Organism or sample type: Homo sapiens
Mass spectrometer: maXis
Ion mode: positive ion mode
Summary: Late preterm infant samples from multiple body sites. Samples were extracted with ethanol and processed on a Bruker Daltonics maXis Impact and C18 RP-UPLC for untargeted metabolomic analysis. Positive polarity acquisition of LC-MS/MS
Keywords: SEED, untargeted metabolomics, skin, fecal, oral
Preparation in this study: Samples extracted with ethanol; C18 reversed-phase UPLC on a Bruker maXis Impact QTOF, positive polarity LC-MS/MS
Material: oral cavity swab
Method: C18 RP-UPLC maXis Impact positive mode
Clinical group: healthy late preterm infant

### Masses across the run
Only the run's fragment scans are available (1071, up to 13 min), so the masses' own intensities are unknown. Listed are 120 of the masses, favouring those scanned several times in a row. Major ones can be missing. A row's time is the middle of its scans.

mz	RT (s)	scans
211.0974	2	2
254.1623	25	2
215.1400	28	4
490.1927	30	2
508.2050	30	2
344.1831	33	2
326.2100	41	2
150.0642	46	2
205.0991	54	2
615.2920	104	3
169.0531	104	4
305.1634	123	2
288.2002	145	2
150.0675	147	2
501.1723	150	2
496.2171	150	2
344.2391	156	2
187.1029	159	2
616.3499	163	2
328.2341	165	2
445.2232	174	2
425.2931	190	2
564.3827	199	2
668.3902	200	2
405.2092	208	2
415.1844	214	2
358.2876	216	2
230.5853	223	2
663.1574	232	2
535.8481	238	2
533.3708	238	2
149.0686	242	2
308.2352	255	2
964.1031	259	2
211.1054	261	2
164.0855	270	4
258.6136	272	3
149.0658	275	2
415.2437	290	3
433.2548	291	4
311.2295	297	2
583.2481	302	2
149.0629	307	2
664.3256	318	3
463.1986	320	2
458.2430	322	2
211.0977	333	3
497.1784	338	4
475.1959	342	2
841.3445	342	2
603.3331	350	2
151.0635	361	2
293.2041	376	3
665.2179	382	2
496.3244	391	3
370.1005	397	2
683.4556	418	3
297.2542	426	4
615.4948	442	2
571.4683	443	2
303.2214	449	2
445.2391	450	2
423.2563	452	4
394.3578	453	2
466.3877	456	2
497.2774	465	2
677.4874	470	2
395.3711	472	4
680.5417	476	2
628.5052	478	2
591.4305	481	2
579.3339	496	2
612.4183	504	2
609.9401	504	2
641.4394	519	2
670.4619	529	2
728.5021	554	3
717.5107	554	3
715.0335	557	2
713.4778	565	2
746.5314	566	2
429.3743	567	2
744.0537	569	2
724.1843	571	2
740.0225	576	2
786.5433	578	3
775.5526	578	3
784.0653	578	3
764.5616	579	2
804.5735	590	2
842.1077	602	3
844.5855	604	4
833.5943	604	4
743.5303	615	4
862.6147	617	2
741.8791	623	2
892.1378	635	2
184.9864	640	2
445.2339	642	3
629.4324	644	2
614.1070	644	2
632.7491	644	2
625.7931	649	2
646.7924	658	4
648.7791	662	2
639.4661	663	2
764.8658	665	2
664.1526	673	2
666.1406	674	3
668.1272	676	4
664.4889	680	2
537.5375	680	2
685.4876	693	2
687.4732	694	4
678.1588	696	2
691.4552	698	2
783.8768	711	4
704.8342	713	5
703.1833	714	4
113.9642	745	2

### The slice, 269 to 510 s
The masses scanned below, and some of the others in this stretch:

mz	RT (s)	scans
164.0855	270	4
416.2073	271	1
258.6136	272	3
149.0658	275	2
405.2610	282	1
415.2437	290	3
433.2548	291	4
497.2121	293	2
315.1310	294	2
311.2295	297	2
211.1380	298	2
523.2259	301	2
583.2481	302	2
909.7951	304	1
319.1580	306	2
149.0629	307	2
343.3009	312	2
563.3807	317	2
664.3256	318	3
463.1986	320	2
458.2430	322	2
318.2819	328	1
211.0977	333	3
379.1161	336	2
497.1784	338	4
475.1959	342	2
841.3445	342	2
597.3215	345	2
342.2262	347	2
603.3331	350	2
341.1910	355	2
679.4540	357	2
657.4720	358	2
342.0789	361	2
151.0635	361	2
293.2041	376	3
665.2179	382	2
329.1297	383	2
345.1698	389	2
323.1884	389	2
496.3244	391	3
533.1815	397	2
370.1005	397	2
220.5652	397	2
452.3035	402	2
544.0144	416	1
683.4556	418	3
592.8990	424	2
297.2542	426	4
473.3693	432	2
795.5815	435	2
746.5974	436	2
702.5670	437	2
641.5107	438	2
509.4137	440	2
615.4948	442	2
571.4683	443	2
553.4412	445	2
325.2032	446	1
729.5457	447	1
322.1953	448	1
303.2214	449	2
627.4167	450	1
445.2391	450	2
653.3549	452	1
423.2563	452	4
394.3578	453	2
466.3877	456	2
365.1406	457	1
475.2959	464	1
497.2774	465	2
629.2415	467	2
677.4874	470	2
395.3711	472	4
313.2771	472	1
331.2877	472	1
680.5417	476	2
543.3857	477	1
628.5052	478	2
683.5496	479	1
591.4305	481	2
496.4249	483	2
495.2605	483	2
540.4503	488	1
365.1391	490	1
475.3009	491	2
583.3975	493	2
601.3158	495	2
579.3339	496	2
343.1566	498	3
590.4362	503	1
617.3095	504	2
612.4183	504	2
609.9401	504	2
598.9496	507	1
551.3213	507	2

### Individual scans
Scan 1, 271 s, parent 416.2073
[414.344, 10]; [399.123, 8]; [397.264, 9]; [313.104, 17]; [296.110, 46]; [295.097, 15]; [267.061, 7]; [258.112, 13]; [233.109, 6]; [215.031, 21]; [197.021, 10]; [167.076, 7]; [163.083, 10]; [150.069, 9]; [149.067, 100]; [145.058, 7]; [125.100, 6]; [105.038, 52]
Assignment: Ion formula probably C23H30NO6+. Another ion of the same compound would help confirm this. Much of the strong signal is not assigned to this ion.

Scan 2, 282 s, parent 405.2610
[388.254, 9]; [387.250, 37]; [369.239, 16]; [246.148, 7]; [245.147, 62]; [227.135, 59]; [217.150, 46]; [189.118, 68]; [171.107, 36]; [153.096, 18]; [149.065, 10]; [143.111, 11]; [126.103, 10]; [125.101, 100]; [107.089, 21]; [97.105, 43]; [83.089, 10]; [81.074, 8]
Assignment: Ion formula probably C24H37O5+. A better scan would help confirm this. Much of the strong signal is not assigned to this ion.

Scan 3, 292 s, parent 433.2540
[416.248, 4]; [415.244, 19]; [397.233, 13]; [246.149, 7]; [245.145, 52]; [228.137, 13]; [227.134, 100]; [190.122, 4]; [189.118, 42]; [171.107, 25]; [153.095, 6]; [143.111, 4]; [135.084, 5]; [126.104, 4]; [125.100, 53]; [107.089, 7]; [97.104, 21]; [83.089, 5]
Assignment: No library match. No formula scored well. Mass differences fit H2O to 415.244, 2 H2O to 397.233.

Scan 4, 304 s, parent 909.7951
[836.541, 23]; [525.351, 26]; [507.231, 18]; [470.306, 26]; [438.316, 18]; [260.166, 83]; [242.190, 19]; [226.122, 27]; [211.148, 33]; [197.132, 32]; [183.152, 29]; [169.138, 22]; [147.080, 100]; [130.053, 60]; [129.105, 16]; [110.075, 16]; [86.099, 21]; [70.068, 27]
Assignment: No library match. No formula scored well. By mass alone: 129.105 C6H13N2O+, 86.099 C5H12N+. Often a marker: 86.099 (leucine or isoleucine immonium); isomers are possible.

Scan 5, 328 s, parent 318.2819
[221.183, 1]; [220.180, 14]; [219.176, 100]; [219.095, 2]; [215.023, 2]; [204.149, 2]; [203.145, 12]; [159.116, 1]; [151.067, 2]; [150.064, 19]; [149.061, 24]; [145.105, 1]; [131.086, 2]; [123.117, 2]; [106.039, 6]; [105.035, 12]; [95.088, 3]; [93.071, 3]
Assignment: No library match. Tentative formulas, best first: C21H36NO+ 0.37.

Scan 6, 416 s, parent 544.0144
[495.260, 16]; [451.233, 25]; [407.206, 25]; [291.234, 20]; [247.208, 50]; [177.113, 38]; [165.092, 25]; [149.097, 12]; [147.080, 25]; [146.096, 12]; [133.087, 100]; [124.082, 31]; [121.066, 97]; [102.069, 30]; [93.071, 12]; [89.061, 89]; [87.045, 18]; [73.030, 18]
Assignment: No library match. No formula scored well. By mass alone: 89.061 C4H9O2+, 87.045 C4H7O2+, 73.030 C3H5O2+. Often a marker: 89.061 (polyethylene glycol unit); isomers are possible.

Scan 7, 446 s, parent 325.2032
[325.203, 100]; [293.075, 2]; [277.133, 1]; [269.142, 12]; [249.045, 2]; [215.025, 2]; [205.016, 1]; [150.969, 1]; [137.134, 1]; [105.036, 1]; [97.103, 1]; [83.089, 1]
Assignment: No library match. Tentative formulas, best first: C15H33O5S+ 0.19; C18H29O5+ 0.11. Mass differences fit C4H8 to 269.142. By mass alone: 97.103 C7H13+.

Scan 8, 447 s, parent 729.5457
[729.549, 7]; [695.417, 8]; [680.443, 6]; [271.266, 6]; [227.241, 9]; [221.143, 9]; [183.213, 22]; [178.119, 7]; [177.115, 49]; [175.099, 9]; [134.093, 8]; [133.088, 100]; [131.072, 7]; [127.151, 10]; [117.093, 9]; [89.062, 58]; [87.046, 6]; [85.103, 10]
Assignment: Ion formula probably C37H77O13+. Another ion of the same compound would help confirm this. Estimated probability 0.69.
Assigned peaks:
729.549: precursor
271.266: C17H35O2+
227.241: C15H31O+
183.213: C13H27+
177.115: C8H17O4+
175.099: C8H15O4+
133.088: C6H13O3+
131.072: C6H11O3+
127.151: C9H19+
117.093: C6H13O2+
89.062: C4H9O2+
87.046: C4H7O2+
85.103: C6H13+

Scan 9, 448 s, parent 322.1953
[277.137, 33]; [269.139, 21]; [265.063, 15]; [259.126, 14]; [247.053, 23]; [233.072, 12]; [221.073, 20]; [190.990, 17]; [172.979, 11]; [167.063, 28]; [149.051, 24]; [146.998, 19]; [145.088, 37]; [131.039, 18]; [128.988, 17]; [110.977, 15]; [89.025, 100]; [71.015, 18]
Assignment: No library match. No formula scored well. Mass differences fit C2H7N to 277.137. By mass alone: 71.015 C3H3O2+.

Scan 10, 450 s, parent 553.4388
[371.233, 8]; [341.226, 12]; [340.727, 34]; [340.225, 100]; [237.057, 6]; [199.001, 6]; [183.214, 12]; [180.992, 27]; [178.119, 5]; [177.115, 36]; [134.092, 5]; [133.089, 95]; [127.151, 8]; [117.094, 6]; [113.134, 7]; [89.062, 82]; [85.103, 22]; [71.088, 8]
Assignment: Ion formula probably C29H61O9+. A better scan would help confirm this. Estimated probability 0.64.
Structure candidates for C29H60O9 [M+H]+, most likely first:
13% CCCCCCCCCCCCCOCCOCCOCCOCCOCCOCCOCCOCCO
87% something else
Assigned peaks:
371.233: C16H35O9+ (C13H26 lost)
183.214: C13H27+
177.115: C8H17O4+
133.089: C6H13O3+
127.151: C9H19+
117.094: C6H13O2+
113.134: C8H17+
89.062: C4H9O2+
85.103: C6H13+
71.088: C5H11+

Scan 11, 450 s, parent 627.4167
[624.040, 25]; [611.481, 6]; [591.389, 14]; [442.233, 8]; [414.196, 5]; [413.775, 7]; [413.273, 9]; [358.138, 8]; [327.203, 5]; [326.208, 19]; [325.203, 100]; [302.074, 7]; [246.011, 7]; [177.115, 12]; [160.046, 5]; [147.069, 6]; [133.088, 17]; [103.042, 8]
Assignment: Ion formula probably C32H60NaO10+. A better scan would help confirm this. Estimated probability 0.69.
Assigned peaks:
327.203: C14H31O8+
177.115: C8H17O4+
133.088: C6H13O3+

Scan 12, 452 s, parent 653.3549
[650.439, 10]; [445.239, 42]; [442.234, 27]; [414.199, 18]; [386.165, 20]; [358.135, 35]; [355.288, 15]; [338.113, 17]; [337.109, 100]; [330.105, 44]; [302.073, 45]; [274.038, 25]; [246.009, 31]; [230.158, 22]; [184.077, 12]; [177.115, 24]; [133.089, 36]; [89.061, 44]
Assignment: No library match. No formula scored well. By mass alone: 89.061 C4H9O2+. Often a marker: 89.061 (polyethylene glycol unit); isomers are possible.

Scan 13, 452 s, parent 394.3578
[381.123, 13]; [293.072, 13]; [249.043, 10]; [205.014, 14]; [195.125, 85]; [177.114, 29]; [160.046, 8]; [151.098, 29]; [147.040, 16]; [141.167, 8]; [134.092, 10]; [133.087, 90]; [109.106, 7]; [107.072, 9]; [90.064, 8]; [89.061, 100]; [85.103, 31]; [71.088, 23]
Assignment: Tentatively 2-[2-[2-(2-tridecoxyethoxy)ethoxy]ethoxy]ethanol, CCCCCCCCCCCCCOCCOCCOCCOCCO or a related isomer (C21H44O5, [M+NH4]+). Estimated probability 0.56. Likely class: Organooxygen compounds. A better scan would help confirm this.
Assigned peaks:
195.125: C8H19O5+ (C13H29N lost)
151.098: C6H15O4+
107.072: C4H11O3+
85.103: C6H13+
71.088: C5H11+

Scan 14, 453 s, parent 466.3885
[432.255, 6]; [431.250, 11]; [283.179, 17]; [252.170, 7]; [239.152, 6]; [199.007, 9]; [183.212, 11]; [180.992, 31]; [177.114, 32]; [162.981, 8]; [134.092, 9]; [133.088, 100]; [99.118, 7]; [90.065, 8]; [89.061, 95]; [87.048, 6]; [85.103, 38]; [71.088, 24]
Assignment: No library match. No formula scored well. By mass alone: 99.118 C7H15+, 89.061 C4H9O2+, 85.103 C6H13+, 71.088 C5H11+. Often a marker: 89.061 (polyethylene glycol unit); isomers are possible.

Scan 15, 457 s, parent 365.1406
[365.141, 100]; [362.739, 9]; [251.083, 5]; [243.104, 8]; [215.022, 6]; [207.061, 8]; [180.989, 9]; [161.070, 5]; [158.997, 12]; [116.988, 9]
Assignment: Ion formula probably C20H22NaO5+. A better scan would help confirm this.

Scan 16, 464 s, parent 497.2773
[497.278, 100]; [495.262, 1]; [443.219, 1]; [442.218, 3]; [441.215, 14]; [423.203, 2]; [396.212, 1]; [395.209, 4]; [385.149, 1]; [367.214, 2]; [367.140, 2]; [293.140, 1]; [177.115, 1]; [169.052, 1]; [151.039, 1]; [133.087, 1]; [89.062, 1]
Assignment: Ion formula probably C24H42NaO9+. A better scan would help confirm this. Estimated probability 0.66.
Assigned peaks:
497.278: precursor
441.215: C20H34NaO9+ (C4H8 lost)
423.203: C20H32NaO8+ (C4H10O lost)
385.149: C16H26NaO9+ (C8H16 lost)
367.140: C16H24NaO8+ (C8H18O lost)
293.140: C14H22NaO5+
177.115: C8H17O4+
133.087: C6H13O3+
89.062: C4H9O2+

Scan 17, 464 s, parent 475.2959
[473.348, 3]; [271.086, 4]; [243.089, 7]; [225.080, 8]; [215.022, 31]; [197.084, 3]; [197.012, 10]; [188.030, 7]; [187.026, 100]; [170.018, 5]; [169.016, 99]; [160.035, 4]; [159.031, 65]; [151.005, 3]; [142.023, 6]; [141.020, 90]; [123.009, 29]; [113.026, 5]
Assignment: C24H43O9+; most likely C24H42O9 as [M+H]+. No structure assigned. A better scan would help confirm this. Estimated probability 0.73.
Assigned peaks:
243.089: C11H15O6+
225.080: C11H13O5+
215.022: C8H7O7+
197.012: C8H5O6+
187.026: C7H7O6+
169.016: C7H5O5+
159.031: C6H7O5+
141.020: C6H5O4+
113.026: C5H5O3+

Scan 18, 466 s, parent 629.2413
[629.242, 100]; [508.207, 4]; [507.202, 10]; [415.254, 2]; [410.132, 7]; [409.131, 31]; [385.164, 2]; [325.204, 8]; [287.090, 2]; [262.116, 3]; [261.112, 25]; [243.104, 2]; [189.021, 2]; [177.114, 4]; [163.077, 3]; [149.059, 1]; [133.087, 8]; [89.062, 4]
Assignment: Ion formula probably C34H38NaO10+. Estimated probability 0.65.
Assigned peaks:
629.242: precursor
163.077: C10H11O2+

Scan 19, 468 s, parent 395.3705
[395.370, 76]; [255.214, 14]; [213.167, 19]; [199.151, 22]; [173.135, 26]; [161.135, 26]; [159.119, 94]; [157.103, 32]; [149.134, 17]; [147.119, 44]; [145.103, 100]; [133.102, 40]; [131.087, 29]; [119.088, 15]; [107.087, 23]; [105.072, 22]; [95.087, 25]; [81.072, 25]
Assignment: C29H47+; most likely C29H50O2 as [M+H-2H2O]+. No structure assigned. Estimated probability 0.90. Likely class: Steroids and steroid derivatives.
Assigned peaks:
395.370: precursor
255.214: C19H27+ (C10H20 lost)
213.167: C16H21+ (C13H26 lost)
199.151: C15H19+ (C14H28 lost)
173.135: C13H17+
161.135: C12H17+
159.119: C12H15+
157.103: C12H13+
149.134: C11H17+
147.119: C11H15+
145.103: C11H13+
133.102: C10H13+
131.087: C10H11+
119.088: C9H11+
107.087: C8H11+
105.072: C8H9+
95.087: C7H11+
81.072: C6H9+

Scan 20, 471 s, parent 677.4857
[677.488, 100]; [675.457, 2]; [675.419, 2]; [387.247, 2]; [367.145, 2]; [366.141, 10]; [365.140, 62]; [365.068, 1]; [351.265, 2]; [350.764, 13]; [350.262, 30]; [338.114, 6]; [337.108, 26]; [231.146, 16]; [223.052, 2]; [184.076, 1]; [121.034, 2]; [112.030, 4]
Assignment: Ion formula probably C34H70NaO11+. Another ion of the same compound would help confirm this.

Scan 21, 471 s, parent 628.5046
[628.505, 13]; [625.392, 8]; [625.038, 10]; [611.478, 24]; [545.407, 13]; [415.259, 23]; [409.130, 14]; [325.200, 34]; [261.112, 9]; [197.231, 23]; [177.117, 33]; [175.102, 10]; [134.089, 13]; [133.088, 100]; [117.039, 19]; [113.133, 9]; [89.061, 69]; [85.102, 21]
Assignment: Ion formula probably C32H70NO10+. A better scan would help confirm this. Estimated probability 0.67.
Assigned peaks:
628.505: precursor
611.478: C32H67O10+ (NH3 lost)
415.259: C18H39O10+
133.088: C6H13O3+
113.133: C8H17+
89.061: C4H9O2+
85.102: C6H13+

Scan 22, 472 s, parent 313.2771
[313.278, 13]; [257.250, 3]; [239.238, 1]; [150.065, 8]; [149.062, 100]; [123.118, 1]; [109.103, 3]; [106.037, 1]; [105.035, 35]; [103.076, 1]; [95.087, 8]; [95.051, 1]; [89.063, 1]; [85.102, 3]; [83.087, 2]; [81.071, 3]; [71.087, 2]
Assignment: Composition C19H37O3+; not identified further. A better scan would help confirm this. Much of the strong signal is not assigned to this ion.

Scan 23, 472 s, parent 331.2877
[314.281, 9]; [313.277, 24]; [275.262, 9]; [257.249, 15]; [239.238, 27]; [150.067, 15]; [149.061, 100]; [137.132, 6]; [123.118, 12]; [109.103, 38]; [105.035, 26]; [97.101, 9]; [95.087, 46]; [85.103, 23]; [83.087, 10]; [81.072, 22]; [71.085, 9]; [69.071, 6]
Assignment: Ion formula probably C19H39O4+. A better scan would help confirm this. Estimated probability 0.89.
Assigned peaks:
313.277: C19H37O3+ (H2O lost)
275.262: C16H35O3+ (C3H4O lost)
257.249: C16H33O2+ (C3H6O2 lost)
239.238: C16H31O+ (C3H8O3 lost)
137.132: C10H17+
123.118: C9H15+
109.103: C8H13+
97.101: C7H13+
95.087: C7H11+
85.103: C6H13+
83.087: C6H11+
81.072: C6H9+
71.085: C5H11+
69.071: C5H9+

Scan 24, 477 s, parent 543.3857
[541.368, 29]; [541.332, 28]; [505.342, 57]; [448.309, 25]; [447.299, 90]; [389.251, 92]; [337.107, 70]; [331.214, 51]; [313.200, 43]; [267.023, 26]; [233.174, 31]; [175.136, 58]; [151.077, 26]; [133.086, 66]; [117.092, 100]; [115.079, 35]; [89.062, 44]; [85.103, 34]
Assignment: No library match. No formula scored well. By mass alone: 89.062 C4H9O2+, 85.103 C6H13+. Often a marker: 89.062 (polyethylene glycol unit); isomers are possible.

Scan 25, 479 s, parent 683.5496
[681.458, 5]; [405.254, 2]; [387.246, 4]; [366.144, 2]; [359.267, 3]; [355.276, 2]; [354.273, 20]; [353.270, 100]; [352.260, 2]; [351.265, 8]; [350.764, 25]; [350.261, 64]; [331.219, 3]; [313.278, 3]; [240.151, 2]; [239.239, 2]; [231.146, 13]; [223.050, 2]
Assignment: Composition C38H76NaO8+; not identified further. A better scan would help confirm this. Estimated probability 0.91.

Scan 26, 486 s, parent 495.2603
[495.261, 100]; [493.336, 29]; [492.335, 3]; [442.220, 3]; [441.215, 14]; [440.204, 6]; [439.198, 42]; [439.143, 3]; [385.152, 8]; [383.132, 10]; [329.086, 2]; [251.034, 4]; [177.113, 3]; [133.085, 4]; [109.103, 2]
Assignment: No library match. No formula scored well. Mass differences fit C4H8 to 439.198. By mass alone: 109.103 C8H13+.

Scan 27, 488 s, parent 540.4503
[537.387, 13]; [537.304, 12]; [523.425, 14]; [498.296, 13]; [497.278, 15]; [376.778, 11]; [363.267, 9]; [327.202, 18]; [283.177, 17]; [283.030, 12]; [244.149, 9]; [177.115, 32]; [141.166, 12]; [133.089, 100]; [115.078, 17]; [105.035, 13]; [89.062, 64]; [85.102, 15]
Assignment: Tentatively CCCCCCCCCCCCCCOCCOCCOCCOCCOCCOCCOCCO or a related isomer (C28H58O8, [M+NH4]+). A better scan would help confirm this. Estimated probability 0.53.
Assigned peaks:
523.425: C28H59O8+ (NH3 lost)
327.202: C14H31O8+
283.177: C12H27O7+
141.166: C10H21+
115.078: C6H11O2+
105.035: C7H5O+
85.102: C6H13+

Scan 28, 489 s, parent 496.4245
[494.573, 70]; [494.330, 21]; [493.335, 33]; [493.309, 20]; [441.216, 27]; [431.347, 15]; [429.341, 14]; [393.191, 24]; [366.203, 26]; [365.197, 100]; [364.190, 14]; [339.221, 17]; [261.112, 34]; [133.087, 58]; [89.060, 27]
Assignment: Ion formula probably C26H58NO7+. A better scan would help confirm this. Much of the strong signal is not assigned to this ion.

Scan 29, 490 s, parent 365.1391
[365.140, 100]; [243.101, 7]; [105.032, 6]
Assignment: Ion formula probably C20H22NaO5+. Estimated probability 0.63.
Structure candidates for C20H22O5 [M+Na]+, most likely first:
29% Di(propylene glycol) dibenzoate, CC(COCC(C)OC(=O)c1ccccc1)OC(=O)c1ccccc1
9% 2-(2-benzoyloxypropoxy)propyl benzoate, CC(COC(=O)c1ccccc1)OCC(C)OC(=O)c1ccccc1
6% 3-(3-benzoyloxypropoxy)propyl benzoate, O=C(OCCCOCCCOC(=O)c1ccccc1)c1ccccc1
5% [2-(benzoyloxymethyl)-2-(hydroxymethyl)butyl] benzoate, CCC(CO)(COC(=O)c1ccccc1)COC(=O)c1ccccc1
51% something else
Assigned peaks:
365.140: precursor
243.101: C13H16NaO3+ (C7H6O2 lost)
105.032: C5H6NaO+

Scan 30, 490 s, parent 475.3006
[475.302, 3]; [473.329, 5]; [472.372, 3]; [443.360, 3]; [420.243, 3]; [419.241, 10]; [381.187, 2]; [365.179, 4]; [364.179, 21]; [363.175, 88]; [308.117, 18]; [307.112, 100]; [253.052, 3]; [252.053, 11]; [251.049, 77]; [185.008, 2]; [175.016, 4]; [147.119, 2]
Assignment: C28H44O4P+; most likely C28H43O4P as [M+H]+. No structure assigned. Estimated probability 0.90. Likely class: Organic phosphoric acids and derivatives.
Assigned peaks:
475.302: precursor
419.241: C24H36O4P+ (C4H8 lost)
363.175: C20H28O4P+ (C8H16 lost)
307.112: C16H20O4P+ (C12H24 lost)

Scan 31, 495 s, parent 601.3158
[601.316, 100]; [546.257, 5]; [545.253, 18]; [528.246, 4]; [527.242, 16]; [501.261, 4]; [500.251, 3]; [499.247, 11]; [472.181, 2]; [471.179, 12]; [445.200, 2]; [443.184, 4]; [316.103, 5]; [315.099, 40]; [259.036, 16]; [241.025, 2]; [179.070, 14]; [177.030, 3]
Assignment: C28H51NaO10P+; most likely C28H51O10P as [M+Na]+. No structure assigned. A better scan would help confirm this. Estimated probability 0.78.
Assigned peaks:
601.316: precursor
545.253: C24H43NaO10P+ (C4H8 lost)
527.242: C24H41NaO9P+ (C4H10O lost)
471.179: C20H33NaO9P+ (C8H18O lost)
443.184: C19H33NaO8P+ (C9H18O2 lost)
179.070: C8H12NaO3+
177.030: C4H11NaO4P+

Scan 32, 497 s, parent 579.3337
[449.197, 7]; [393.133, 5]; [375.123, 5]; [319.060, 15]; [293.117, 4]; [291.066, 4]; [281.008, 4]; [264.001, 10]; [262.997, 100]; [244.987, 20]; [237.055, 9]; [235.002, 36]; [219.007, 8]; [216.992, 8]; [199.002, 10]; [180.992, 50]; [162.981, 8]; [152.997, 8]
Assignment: Comes out with scan 31, and the two masses fit one molecule, C28H51O10P, as [M+Na]+ there and [M+H]+ here. So this ion is probably C28H52O10P+.
Structure candidates for C28H51O10P [M+H]+, most likely first:
11% CCCCOC(=O)CC(C(=O)OCCCC)P(=O)(OCCCC)C(CC(=O)OCCCC)C(=O)OCCCC (in silico)
89% something else
Assigned peaks:
449.197: C20H34O9P+ (C8H18O lost)
393.133: C16H26O9P+ (C12H26O lost)
244.987: C8H6O7P+
216.992: C7H6O6P+
199.002: C4H8O7P+
180.992: C4H6O6P+
162.981: C4H4O5P+
152.997: C3H6O5P+

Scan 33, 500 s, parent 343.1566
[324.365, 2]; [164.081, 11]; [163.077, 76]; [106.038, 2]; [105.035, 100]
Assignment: [M+H]+ of C20H22O5; best candidate, uncertain: Di(propylene glycol) dibenzoate, CC(COCC(C)OC(=O)c1ccccc1)OC(=O)c1ccccc1. Estimated probability 0.61.
Structure candidates for C20H22O5 [M+H]+, most likely first:
61% Di(propylene glycol) dibenzoate, CC(COCC(C)OC(=O)c1ccccc1)OC(=O)c1ccccc1
11% 2-(2-benzoyloxypropoxy)propyl benzoate, CC(COC(=O)c1ccccc1)OCC(C)OC(=O)c1ccccc1
10% 3-(3-benzoyloxypropoxy)propyl benzoate, O=C(OCCCOCCCOC(=O)c1ccccc1)c1ccccc1
9% 2-(1-benzoyloxypropan-2-yloxy)propyl benzoate, CC(COC(=O)c1ccccc1)OC(C)COC(=O)c1ccccc1
9% something else
Assigned peaks:
163.077: C10H11O2+ (C10H12O3 lost)
105.035: C7H5O+

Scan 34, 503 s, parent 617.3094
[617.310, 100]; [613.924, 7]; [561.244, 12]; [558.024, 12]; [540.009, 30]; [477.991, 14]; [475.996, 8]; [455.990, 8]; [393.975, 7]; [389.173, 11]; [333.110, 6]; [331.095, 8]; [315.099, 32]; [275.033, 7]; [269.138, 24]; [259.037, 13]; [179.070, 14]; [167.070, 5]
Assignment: Ion formula probably C28H51NaO11P+. Estimated probability 0.56.
Assigned peaks:
617.310: precursor
561.244: C24H43NaO11P+ (C4H8 lost)

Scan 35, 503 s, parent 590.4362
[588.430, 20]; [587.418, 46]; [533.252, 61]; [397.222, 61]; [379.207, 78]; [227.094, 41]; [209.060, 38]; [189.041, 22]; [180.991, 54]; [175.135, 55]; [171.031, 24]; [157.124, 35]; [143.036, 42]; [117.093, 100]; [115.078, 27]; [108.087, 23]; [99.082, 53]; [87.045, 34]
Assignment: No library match. No formula scored well. By mass alone: 115.078 C6H11O2+, 87.045 C4H7O2+.

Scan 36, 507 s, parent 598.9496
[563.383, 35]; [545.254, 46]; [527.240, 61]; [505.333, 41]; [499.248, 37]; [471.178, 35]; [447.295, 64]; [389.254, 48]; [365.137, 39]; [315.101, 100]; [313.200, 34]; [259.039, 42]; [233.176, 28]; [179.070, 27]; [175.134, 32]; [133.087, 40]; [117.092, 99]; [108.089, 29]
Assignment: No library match. No formula scored well.

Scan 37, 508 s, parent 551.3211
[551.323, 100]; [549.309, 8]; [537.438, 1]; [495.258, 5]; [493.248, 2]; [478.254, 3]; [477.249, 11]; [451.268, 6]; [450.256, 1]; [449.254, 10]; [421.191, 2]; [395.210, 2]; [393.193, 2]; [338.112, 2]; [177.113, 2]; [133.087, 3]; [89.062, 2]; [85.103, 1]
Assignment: Ion formula probably C28H48NaO9+. Another ion of the same compound would help confirm this. Estimated probability 0.66.
Assigned peaks:
551.323: precursor
495.258: C24H40NaO9+ (C4H8 lost)
493.248: C24H38NaO9+ (C4H10 lost)
477.249: C24H38NaO8+ (C4H10O lost)
421.191: C20H30NaO8+ (C8H18O lost)
393.193: C19H30NaO7+ (C9H18O2 lost)
177.113: C8H17O4+
133.087: C6H13O3+
89.062: C4H9O2+
85.103: C6H13+

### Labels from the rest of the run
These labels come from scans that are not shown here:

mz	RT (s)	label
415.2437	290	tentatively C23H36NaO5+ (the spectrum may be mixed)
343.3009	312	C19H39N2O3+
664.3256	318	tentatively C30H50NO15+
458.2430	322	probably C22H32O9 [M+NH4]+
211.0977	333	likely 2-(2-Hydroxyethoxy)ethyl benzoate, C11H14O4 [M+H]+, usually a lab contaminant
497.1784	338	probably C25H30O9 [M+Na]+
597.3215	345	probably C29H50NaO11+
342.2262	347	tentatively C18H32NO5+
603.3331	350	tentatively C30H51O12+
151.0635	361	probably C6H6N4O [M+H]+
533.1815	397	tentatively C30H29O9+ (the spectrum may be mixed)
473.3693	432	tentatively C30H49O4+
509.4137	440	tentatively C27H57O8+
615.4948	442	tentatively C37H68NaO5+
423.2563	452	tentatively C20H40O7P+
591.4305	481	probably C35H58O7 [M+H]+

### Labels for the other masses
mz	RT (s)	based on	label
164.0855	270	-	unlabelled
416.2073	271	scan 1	tentatively C23H30NO6+ (the spectrum may be mixed)
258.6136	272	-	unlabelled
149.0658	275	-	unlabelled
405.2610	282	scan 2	tentatively C24H37O5+ (the spectrum may be mixed)
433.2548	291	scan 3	unlabelled
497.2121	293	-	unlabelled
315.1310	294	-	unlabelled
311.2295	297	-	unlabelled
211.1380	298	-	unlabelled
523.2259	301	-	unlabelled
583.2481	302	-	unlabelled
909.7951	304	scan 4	unlabelled
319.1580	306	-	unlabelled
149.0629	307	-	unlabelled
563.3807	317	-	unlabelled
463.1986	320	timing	probably [M+Na]+ of the molecule that gives 458.2430 (C22H32O9)
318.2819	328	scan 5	unlabelled
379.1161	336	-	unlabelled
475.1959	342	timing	probably [M+H]+ of the molecule that gives 497.1784 (C25H30O9)
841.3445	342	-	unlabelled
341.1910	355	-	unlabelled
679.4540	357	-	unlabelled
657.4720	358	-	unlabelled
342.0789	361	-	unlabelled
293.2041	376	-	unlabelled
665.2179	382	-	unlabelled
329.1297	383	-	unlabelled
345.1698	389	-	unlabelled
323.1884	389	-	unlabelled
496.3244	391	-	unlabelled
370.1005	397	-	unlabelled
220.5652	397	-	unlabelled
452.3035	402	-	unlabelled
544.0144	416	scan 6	unlabelled
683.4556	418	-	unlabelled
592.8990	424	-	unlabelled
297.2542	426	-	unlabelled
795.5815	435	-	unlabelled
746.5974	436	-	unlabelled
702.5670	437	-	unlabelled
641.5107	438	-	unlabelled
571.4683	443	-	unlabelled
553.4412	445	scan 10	tentatively C29H61O9+
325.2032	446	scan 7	unlabelled
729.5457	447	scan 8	tentatively C37H77O13+
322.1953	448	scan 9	unlabelled
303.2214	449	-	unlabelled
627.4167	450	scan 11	tentatively C32H60NaO10+
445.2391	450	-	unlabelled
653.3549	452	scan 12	unlabelled
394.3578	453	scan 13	tentatively 2-[2-[2-(2-tridecoxyethoxy)ethoxy]ethoxy]ethanol or an isomer, C21H44O5 [M+NH4]+, usually a lab contaminant
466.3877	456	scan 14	unlabelled
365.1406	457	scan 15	tentatively C20H22NaO5+
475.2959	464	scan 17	probably C24H42O9 [M+H]+
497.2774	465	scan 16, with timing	probably [M+Na]+ of the molecule that gives 475.2959 (C24H42O9)
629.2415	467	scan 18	tentatively C34H38NaO10+
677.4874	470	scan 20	tentatively C34H70NaO11+
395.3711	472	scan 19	probably C29H50O2 [M+H-2H2O]+
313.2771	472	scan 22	probably C19H37O3+ (the spectrum may be mixed)
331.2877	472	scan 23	tentatively C19H39O4+
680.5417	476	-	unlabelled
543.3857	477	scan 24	unlabelled
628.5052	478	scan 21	tentatively C32H70NO10+
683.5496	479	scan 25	probably C38H76NaO8+
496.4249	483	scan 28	tentatively C26H58NO7+ (the spectrum may be mixed)
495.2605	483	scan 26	unlabelled
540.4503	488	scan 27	tentatively CCCCCCCCCCCCCCOCCOCCOCCOCCOCCOCCOCCO or an isomer, C28H58O8 [M+NH4]+, usually a lab contaminant
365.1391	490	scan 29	tentatively C20H22NaO5+
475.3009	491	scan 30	probably C28H43O4P [M+H]+
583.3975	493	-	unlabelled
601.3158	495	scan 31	probably C28H51O10P [M+Na]+
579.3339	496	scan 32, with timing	probably [M+H]+ of the molecule that gives 601.3158 (C28H51O10P)
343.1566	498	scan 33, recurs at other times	tentatively Di(propylene glycol) dibenzoate, C20H22O5 [M+H]+, usually a lab contaminant (perhaps background, or a peak's tail)
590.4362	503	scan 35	unlabelled
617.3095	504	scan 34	tentatively C28H51NaO11P+
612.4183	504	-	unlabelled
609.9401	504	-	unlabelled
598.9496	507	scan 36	unlabelled
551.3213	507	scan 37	tentatively C28H48NaO9+

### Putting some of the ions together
- At 322 s, 2 masses probably come from one molecule, C22H32O9: 458.2430 [M+NH4]+ and 463.1986 [M+Na]+.
- At 338 s, 2 masses probably come from one molecule, C25H30O9: 497.1784 [M+Na]+ and 475.1959 [M+H]+.
- At 464 s, 2 masses probably come from one molecule, C24H42O9: 475.2959 [M+H]+ and 497.2774 [M+Na]+.
- At 495 s, 2 masses probably come from one molecule, C28H51O10P: 601.3158 [M+Na]+ and 579.3339 [M+H]+.